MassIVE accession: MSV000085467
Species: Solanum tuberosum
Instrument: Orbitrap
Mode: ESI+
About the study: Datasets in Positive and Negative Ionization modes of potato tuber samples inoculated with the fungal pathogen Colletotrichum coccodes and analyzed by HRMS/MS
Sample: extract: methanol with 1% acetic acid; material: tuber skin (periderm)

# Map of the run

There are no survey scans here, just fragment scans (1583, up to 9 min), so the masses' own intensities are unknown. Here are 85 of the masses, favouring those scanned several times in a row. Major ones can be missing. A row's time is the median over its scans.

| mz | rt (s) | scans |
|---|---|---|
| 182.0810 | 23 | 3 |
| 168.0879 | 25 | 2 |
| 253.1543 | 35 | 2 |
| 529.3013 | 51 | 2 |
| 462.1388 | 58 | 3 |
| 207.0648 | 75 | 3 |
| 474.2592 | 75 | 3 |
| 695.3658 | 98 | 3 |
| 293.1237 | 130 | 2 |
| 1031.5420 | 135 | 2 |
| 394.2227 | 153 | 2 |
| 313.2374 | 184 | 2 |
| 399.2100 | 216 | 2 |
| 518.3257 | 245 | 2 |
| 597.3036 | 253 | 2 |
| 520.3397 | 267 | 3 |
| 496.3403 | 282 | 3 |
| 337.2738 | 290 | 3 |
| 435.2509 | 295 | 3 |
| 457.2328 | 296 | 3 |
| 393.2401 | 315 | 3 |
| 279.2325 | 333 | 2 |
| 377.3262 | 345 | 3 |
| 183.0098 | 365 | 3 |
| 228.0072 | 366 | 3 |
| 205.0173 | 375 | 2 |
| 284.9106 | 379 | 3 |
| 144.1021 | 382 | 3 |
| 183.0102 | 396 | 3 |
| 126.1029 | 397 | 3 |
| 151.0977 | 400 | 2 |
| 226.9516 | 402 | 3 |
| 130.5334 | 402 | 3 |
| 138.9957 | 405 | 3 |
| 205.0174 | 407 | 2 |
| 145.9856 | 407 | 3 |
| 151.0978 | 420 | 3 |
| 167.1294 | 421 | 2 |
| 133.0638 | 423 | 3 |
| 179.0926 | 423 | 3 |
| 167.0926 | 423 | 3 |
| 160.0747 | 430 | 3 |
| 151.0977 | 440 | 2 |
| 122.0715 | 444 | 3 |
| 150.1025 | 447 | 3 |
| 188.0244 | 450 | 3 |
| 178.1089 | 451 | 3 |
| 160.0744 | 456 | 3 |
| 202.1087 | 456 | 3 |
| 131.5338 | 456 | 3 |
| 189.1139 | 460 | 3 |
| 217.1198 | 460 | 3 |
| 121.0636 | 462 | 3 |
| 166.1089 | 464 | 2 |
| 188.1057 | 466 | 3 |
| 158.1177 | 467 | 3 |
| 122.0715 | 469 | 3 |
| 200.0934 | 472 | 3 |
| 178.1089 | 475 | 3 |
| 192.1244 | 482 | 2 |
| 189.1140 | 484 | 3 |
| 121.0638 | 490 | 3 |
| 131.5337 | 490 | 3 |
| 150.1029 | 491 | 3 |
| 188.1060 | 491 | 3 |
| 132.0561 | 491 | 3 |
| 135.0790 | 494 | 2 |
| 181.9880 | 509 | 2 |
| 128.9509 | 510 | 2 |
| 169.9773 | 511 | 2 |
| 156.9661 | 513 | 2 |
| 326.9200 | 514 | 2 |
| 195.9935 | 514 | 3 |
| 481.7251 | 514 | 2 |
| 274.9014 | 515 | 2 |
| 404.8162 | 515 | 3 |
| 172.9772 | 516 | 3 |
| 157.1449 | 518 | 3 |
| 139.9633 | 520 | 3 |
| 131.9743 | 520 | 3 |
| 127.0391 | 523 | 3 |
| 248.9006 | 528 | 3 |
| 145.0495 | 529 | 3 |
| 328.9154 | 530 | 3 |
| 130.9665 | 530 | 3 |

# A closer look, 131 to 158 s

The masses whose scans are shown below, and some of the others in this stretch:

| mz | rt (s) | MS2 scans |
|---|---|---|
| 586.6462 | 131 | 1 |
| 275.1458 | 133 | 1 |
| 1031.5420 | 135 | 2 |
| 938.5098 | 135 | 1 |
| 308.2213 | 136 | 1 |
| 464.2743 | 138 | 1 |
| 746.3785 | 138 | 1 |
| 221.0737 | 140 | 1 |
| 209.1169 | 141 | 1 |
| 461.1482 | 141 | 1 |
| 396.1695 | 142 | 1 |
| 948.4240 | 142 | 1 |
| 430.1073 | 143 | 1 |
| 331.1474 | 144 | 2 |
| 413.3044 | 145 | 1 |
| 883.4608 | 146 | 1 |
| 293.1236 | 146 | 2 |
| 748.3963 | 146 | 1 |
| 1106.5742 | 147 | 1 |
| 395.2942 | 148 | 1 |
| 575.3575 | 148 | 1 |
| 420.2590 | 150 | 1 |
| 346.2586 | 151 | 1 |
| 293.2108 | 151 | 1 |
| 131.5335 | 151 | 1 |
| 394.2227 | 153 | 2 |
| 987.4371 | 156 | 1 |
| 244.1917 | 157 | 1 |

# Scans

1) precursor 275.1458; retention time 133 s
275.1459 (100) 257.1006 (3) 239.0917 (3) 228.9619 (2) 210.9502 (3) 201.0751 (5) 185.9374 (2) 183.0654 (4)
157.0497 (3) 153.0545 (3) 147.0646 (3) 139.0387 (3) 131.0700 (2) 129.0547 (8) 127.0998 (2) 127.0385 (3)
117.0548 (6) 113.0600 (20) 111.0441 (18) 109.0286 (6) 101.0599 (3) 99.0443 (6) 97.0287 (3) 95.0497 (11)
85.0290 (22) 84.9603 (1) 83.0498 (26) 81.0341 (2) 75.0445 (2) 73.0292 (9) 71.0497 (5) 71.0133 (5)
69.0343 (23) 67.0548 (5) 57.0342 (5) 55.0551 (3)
By mass alone: 95.0497 C6H7O+, 83.0498 C5H7O+, 81.0341 C5H5O+, 75.0445 C3H7O2+, 73.0292 C3H5O2+, 71.0497 C4H7O+, 71.0133 C3H3O2+, 69.0343 C4H5O+, 67.0548 C5H7+, 57.0342 C3H5O+, 55.0551 C4H7+.

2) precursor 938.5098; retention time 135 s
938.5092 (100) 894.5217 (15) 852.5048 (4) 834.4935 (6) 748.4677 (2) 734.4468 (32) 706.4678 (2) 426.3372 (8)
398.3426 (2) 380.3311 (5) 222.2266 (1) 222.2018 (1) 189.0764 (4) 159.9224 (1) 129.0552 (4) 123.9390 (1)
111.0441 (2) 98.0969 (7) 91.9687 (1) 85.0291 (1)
Precursor loses CO2 to 894.5217. By mass alone: 129.0552 C6H9O3+, 98.0969 C6H12N+.

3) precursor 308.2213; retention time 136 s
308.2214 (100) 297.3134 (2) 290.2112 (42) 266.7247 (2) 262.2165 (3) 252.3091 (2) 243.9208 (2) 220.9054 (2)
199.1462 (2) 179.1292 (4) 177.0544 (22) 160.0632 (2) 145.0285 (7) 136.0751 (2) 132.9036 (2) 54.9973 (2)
Likely formula C18H29NO3 ([M+H]+, ion C18H30NO3+). Confidence 0.84.
Possible structures for C18H29NO3 [M+H]+ (probability): O=C(O)CC1(CN2CC3(CCCCC3)CC2=O)CCCCC1, p=0.39; none of these, p=0.61
Assigned peaks: m/z 308.2214 C18H30NO3+ (precursor); m/z 290.2112 C18H28NO2+ (loss of H2O); m/z 262.2165 C17H28NO+ (loss of CH2O2); m/z 145.0285 C9H5O2+; m/z 136.0751 C8H10NO+ (loss of C10H20O2)

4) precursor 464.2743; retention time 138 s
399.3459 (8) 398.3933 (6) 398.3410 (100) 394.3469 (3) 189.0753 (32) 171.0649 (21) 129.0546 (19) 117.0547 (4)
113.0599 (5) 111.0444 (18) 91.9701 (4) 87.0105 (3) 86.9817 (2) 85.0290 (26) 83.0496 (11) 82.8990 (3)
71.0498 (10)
By mass alone: 85.0290 C4H5O2+, 71.0498 C4H7O+.

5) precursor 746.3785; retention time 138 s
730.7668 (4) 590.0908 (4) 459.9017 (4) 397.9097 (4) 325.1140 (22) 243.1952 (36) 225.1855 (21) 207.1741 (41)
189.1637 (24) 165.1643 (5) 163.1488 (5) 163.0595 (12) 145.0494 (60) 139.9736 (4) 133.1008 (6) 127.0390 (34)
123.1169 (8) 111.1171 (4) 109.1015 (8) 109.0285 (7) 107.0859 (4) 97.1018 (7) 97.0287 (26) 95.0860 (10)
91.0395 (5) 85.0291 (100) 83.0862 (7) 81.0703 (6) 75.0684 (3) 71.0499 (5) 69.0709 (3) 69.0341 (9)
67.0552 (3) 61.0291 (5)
By mass alone: 163.1488 C12H19+, 133.1008 C10H13+, 123.1169 C9H15+, 109.1015 C8H13+, 97.1018 C7H13+, 95.0860 C7H11+, 91.0395 C3H7O3+, 85.0291 C4H5O2+, 83.0862 C6H11+, 81.0703 C6H9+, 69.0341 C4H5O+, 61.0291 C2H5O2+.

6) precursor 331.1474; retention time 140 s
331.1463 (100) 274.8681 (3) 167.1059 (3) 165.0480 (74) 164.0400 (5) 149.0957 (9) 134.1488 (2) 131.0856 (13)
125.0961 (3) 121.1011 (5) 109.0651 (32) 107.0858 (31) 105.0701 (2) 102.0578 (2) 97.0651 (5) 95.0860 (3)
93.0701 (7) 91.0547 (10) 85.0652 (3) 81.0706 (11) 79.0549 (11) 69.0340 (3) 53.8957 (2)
Ion formula probably C18H23N2O2S+. Confidence 0.65.
Assigned peaks: m/z 331.1463 C18H23N2O2S+ (precursor); m/z 167.1059 C10H15O2+ (loss of C8H8N2S); m/z 165.0480 C8H9N2S+ (loss of C10H14O2); m/z 149.0957 C10H13O+ (loss of C8H10N2OS); m/z 131.0856 C10H11+; m/z 121.1011 C9H13+; m/z 109.0651 C7H9O+; m/z 107.0858 C8H11+; m/z 97.0651 C6H9O+; m/z 95.0860 C7H11+; m/z 93.0701 C7H9+; m/z 91.0547 C7H7+; m/z 81.0706 C6H9+; m/z 79.0549 C6H7+

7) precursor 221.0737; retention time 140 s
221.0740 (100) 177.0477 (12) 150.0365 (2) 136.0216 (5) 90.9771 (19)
Composition C11H13N2OS+; not identified further.

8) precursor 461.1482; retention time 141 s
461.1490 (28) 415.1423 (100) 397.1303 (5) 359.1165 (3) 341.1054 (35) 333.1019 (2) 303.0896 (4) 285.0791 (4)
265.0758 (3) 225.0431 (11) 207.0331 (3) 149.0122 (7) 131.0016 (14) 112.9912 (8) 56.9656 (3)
Precursor loses CH2O2 to 415.1423. Formula candidates: C21H25N4O6S+ 0.23.

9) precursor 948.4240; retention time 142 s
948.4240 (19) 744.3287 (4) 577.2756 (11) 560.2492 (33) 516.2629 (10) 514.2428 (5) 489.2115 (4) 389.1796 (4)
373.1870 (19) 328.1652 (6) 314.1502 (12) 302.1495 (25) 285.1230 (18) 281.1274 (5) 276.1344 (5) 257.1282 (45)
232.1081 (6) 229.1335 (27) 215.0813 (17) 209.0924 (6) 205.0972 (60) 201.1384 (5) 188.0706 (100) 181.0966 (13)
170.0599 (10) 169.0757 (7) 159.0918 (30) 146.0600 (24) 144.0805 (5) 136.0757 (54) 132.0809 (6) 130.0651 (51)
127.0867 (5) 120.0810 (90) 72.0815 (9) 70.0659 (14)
Likely formula C49H57N9O11 ([M+H]+, ion C49H58N9O11+). Confidence 0.89. Likely class: Carboxylic acids and derivatives.
Assigned peaks: m/z 948.4240 C49H58N9O11+ (precursor); m/z 314.1502 C17H20N3O3+; m/z 276.1344 C14H18N3O3+; m/z 257.1282 C15H17N2O2+; m/z 232.1081 C12H14N3O2+; m/z 229.1335 C14H17N2O+; m/z 215.0813 C12H11N2O2+; m/z 209.0924 C10H13N2O3+; m/z 205.0972 C11H13N2O2+; m/z 201.1384 C13H17N2+; m/z 188.0706 C11H10NO2+; m/z 181.0966 C9H13N2O2+; m/z 170.0599 C11H8NO+; m/z 169.0757 C11H9N2+; m/z 159.0918 C10H11N2+; m/z 146.0600 C9H8NO+; m/z 144.0805 C10H10N+; m/z 136.0757 C8H10NO+; m/z 132.0809 C9H10N+; m/z 130.0651 C9H8N+; m/z 127.0867 C6H11N2O+; m/z 120.0810 C8H10N+; m/z 72.0815 C4H10N+; m/z 70.0659 C4H8N+

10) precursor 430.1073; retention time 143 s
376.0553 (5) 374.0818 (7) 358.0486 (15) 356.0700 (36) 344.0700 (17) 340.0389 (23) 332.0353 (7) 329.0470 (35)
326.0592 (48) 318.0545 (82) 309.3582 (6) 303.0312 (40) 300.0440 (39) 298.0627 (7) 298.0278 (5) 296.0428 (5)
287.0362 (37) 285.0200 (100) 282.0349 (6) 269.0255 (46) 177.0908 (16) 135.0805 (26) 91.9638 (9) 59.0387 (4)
Formula candidates: C28H16NO4+ 0.27.

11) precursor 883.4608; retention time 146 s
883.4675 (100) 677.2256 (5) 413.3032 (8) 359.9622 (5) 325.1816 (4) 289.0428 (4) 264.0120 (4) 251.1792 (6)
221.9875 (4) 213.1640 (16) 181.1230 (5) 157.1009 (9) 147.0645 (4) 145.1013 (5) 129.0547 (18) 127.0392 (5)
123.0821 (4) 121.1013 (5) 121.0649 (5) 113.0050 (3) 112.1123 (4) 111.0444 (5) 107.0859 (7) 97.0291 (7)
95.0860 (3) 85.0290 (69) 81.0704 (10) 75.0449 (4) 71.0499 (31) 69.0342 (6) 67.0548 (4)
By mass alone: 157.1009 C12H13+, 145.1013 C11H13+, 121.1013 C9H13+, 112.1123 C7H14N+, 107.0859 C8H11+, 97.0291 C5H5O2+, 95.0860 C7H11+, 85.0290 C4H5O2+, 81.0704 C6H9+, 75.0449 C3H7O2+, 71.0499 C4H7O+, 69.0342 C4H5O+, 67.0548 C5H7+.

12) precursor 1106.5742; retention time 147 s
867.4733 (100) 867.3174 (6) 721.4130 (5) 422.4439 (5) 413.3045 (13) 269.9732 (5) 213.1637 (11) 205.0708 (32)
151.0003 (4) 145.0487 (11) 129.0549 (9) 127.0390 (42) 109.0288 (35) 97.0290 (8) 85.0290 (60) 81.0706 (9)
Likely formula C53H84O23 ([M+NH4]+, ion C53H88NO23+). Confidence 0.97. Likely class: Steroids and steroid derivatives.
Assigned peaks: m/z 867.4733 C45H71O16+; m/z 867.3174 C37H55O23+; m/z 721.4130 C39H61O12+; m/z 413.3045 C27H41O3+; m/z 269.9732 C5H4NO12+; m/z 213.1637 C16H21+; m/z 205.0708 C8H13O6+; m/z 145.0487 C6H9O4+; m/z 129.0549 C6H9O3+; m/z 127.0390 C6H7O3+; m/z 109.0288 C6H5O2+; m/z 97.0290 C5H5O2+; m/z 85.0290 C4H5O2+; m/z 81.0706 C6H9+

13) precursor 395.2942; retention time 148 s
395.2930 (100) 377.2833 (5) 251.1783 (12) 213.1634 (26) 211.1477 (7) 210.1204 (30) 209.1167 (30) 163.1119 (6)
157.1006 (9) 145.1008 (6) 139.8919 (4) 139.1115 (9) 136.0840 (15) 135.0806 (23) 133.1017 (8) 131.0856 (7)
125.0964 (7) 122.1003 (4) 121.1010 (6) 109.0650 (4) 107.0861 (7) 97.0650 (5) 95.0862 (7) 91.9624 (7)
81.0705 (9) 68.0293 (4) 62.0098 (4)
Ion formula probably C27H39O2+. This ion alone may not settle the call. Confidence 0.72.
Assigned peaks: m/z 395.2930 C27H39O2+ (precursor); m/z 377.2833 C27H37O+ (loss of H2O); m/z 251.1783 C19H23+ (loss of C8H16O2); m/z 213.1634 C16H21+ (loss of C11H18O2); m/z 211.1477 C16H19+ (loss of C11H20O2); m/z 163.1119 C11H15O+; m/z 157.1006 C12H13+; m/z 145.1008 C11H13+; m/z 139.1115 C9H15O+; m/z 135.0806 C9H11O+; m/z 133.1017 C10H13+; m/z 131.0856 C10H11+; m/z 125.0964 C8H13O+; m/z 121.1010 C9H13+; m/z 109.0650 C7H9O+; m/z 107.0861 C8H11+; m/z 97.0650 C6H9O+; m/z 95.0862 C7H11+; m/z 81.0705 C6H9+

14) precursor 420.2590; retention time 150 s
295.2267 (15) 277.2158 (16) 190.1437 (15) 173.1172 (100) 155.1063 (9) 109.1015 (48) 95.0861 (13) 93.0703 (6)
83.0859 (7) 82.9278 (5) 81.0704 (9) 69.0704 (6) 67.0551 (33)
Ion formula probably C20H38NO8+. Confidence 0.54.
Assigned peaks: m/z 295.2267 C18H31O3+ (loss of C2H7NO5); m/z 277.2158 C18H29O2+; m/z 190.1437 C9H20NO3+; m/z 173.1172 C9H17O3+; m/z 155.1063 C9H15O2+; m/z 109.1015 C8H13+; m/z 95.0861 C7H11+; m/z 93.0703 C7H9+; m/z 83.0859 C6H11+; m/z 81.0704 C6H9+; m/z 69.0704 C5H9+; m/z 67.0551 C5H7+

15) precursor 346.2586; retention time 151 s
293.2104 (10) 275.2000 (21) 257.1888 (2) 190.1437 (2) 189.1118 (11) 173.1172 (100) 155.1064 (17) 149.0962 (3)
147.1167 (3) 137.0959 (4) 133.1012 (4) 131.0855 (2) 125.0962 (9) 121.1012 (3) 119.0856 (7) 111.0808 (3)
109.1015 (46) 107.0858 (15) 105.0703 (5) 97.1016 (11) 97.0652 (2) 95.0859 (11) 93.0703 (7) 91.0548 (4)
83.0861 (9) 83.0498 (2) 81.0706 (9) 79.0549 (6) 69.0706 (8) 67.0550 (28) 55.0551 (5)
Likely formula C18H32O5 ([M+NH4]+, ion C18H36NO5+). Confidence 0.86. Likely class: Fatty Acyls.
Assigned peaks: m/z 293.2104 C18H29O3+ (loss of 2 H2O + NH3); m/z 275.2000 C18H27O2+; m/z 189.1118 C9H17O4+ (loss of C9H19NO); m/z 173.1172 C9H17O3+ (loss of C9H19NO2); m/z 155.1064 C9H15O2+ (loss of C9H21NO3); m/z 137.0959 C9H13O+; m/z 125.0962 C8H13O+; m/z 119.0856 C9H11+; m/z 109.1015 C8H13+; m/z 107.0858 C8H11+; m/z 105.0703 C8H9+; m/z 97.1016 C7H13+; m/z 95.0859 C7H11+; m/z 93.0703 C7H9+; m/z 91.0548 C7H7+; m/z 83.0861 C6H11+; m/z 81.0706 C6H9+; m/z 79.0549 C6H7+; m/z 69.0706 C5H9+; m/z 67.0550 C5H7+; m/z 55.0551 C4H7+

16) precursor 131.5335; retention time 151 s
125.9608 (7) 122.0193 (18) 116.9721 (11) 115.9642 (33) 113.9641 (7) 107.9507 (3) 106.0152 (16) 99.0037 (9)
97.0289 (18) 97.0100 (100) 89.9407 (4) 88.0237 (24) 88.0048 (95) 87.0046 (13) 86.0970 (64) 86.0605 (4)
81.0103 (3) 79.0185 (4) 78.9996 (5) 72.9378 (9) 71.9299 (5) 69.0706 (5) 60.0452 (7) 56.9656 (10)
No confident match or formula.

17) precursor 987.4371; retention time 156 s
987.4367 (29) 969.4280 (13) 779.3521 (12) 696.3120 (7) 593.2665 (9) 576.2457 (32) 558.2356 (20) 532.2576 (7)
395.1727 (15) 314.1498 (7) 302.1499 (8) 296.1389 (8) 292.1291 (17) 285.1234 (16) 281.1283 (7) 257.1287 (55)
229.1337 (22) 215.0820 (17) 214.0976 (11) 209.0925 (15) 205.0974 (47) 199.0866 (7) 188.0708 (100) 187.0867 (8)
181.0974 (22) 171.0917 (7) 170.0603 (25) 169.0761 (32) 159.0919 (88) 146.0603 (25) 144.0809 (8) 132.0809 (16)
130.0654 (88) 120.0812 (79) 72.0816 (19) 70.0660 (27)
Ion formula probably C51H59N10O11+. Confidence 0.58.
Assigned peaks: m/z 987.4367 C51H59N10O11+ (precursor); m/z 969.4280 C51H57N10O10+ (loss of H2O); m/z 302.1499 C16H20N3O3+; m/z 285.1234 C16H17N2O3+; m/z 281.1283 C17H17N2O2+; m/z 257.1287 C15H17N2O2+; m/z 229.1337 C14H17N2O+; m/z 215.0820 C12H11N2O2+; m/z 214.0976 C12H12N3O+; m/z 209.0925 C10H13N2O3+; m/z 205.0974 C11H13N2O2+; m/z 199.0866 C12H11N2O+; m/z 188.0708 C11H10NO2+; m/z 187.0867 C11H11N2O+; m/z 181.0974 C9H13N2O2+; m/z 171.0917 C11H11N2+; m/z 170.0603 C11H8NO+; m/z 169.0761 C11H9N2+; m/z 159.0919 C10H11N2+; m/z 146.0603 C9H8NO+; m/z 144.0809 C10H10N+; m/z 132.0809 C9H10N+; m/z 130.0654 C9H8N+; m/z 120.0812 C8H10N+; m/z 72.0816 C4H10N+; m/z 70.0660 C4H8N+

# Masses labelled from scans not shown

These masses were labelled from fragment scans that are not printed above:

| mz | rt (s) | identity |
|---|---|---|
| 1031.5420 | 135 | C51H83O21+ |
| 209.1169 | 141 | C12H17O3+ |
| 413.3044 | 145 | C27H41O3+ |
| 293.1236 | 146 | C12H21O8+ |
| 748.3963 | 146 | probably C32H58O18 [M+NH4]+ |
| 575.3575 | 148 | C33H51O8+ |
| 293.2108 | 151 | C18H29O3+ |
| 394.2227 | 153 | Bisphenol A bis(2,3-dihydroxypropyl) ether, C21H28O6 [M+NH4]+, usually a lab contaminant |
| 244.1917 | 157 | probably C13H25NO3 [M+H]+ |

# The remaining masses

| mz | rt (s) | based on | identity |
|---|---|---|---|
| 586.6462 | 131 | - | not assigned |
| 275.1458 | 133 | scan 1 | not assigned |
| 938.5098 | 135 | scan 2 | not assigned |
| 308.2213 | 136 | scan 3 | probably C18H29NO3 [M+H]+ |
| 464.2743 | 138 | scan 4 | not assigned |
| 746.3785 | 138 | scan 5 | not assigned |
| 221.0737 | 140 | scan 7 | probably C11H13N2OS+ |
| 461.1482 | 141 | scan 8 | not assigned |
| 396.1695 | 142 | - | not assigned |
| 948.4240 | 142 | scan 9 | probably C49H57N9O11 [M+H]+ |
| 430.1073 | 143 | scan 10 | not assigned |
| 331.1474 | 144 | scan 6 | tentatively C18H23N2O2S+ |
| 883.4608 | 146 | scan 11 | not assigned |
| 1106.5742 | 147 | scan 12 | probably C53H84O23 [M+NH4]+ |
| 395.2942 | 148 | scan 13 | tentatively C27H39O2+ |
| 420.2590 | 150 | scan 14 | tentatively C20H38NO8+ |
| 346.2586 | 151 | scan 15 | probably C18H32O5 [M+NH4]+ |
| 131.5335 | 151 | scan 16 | not assigned |
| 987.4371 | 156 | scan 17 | tentatively C51H59N10O11+ |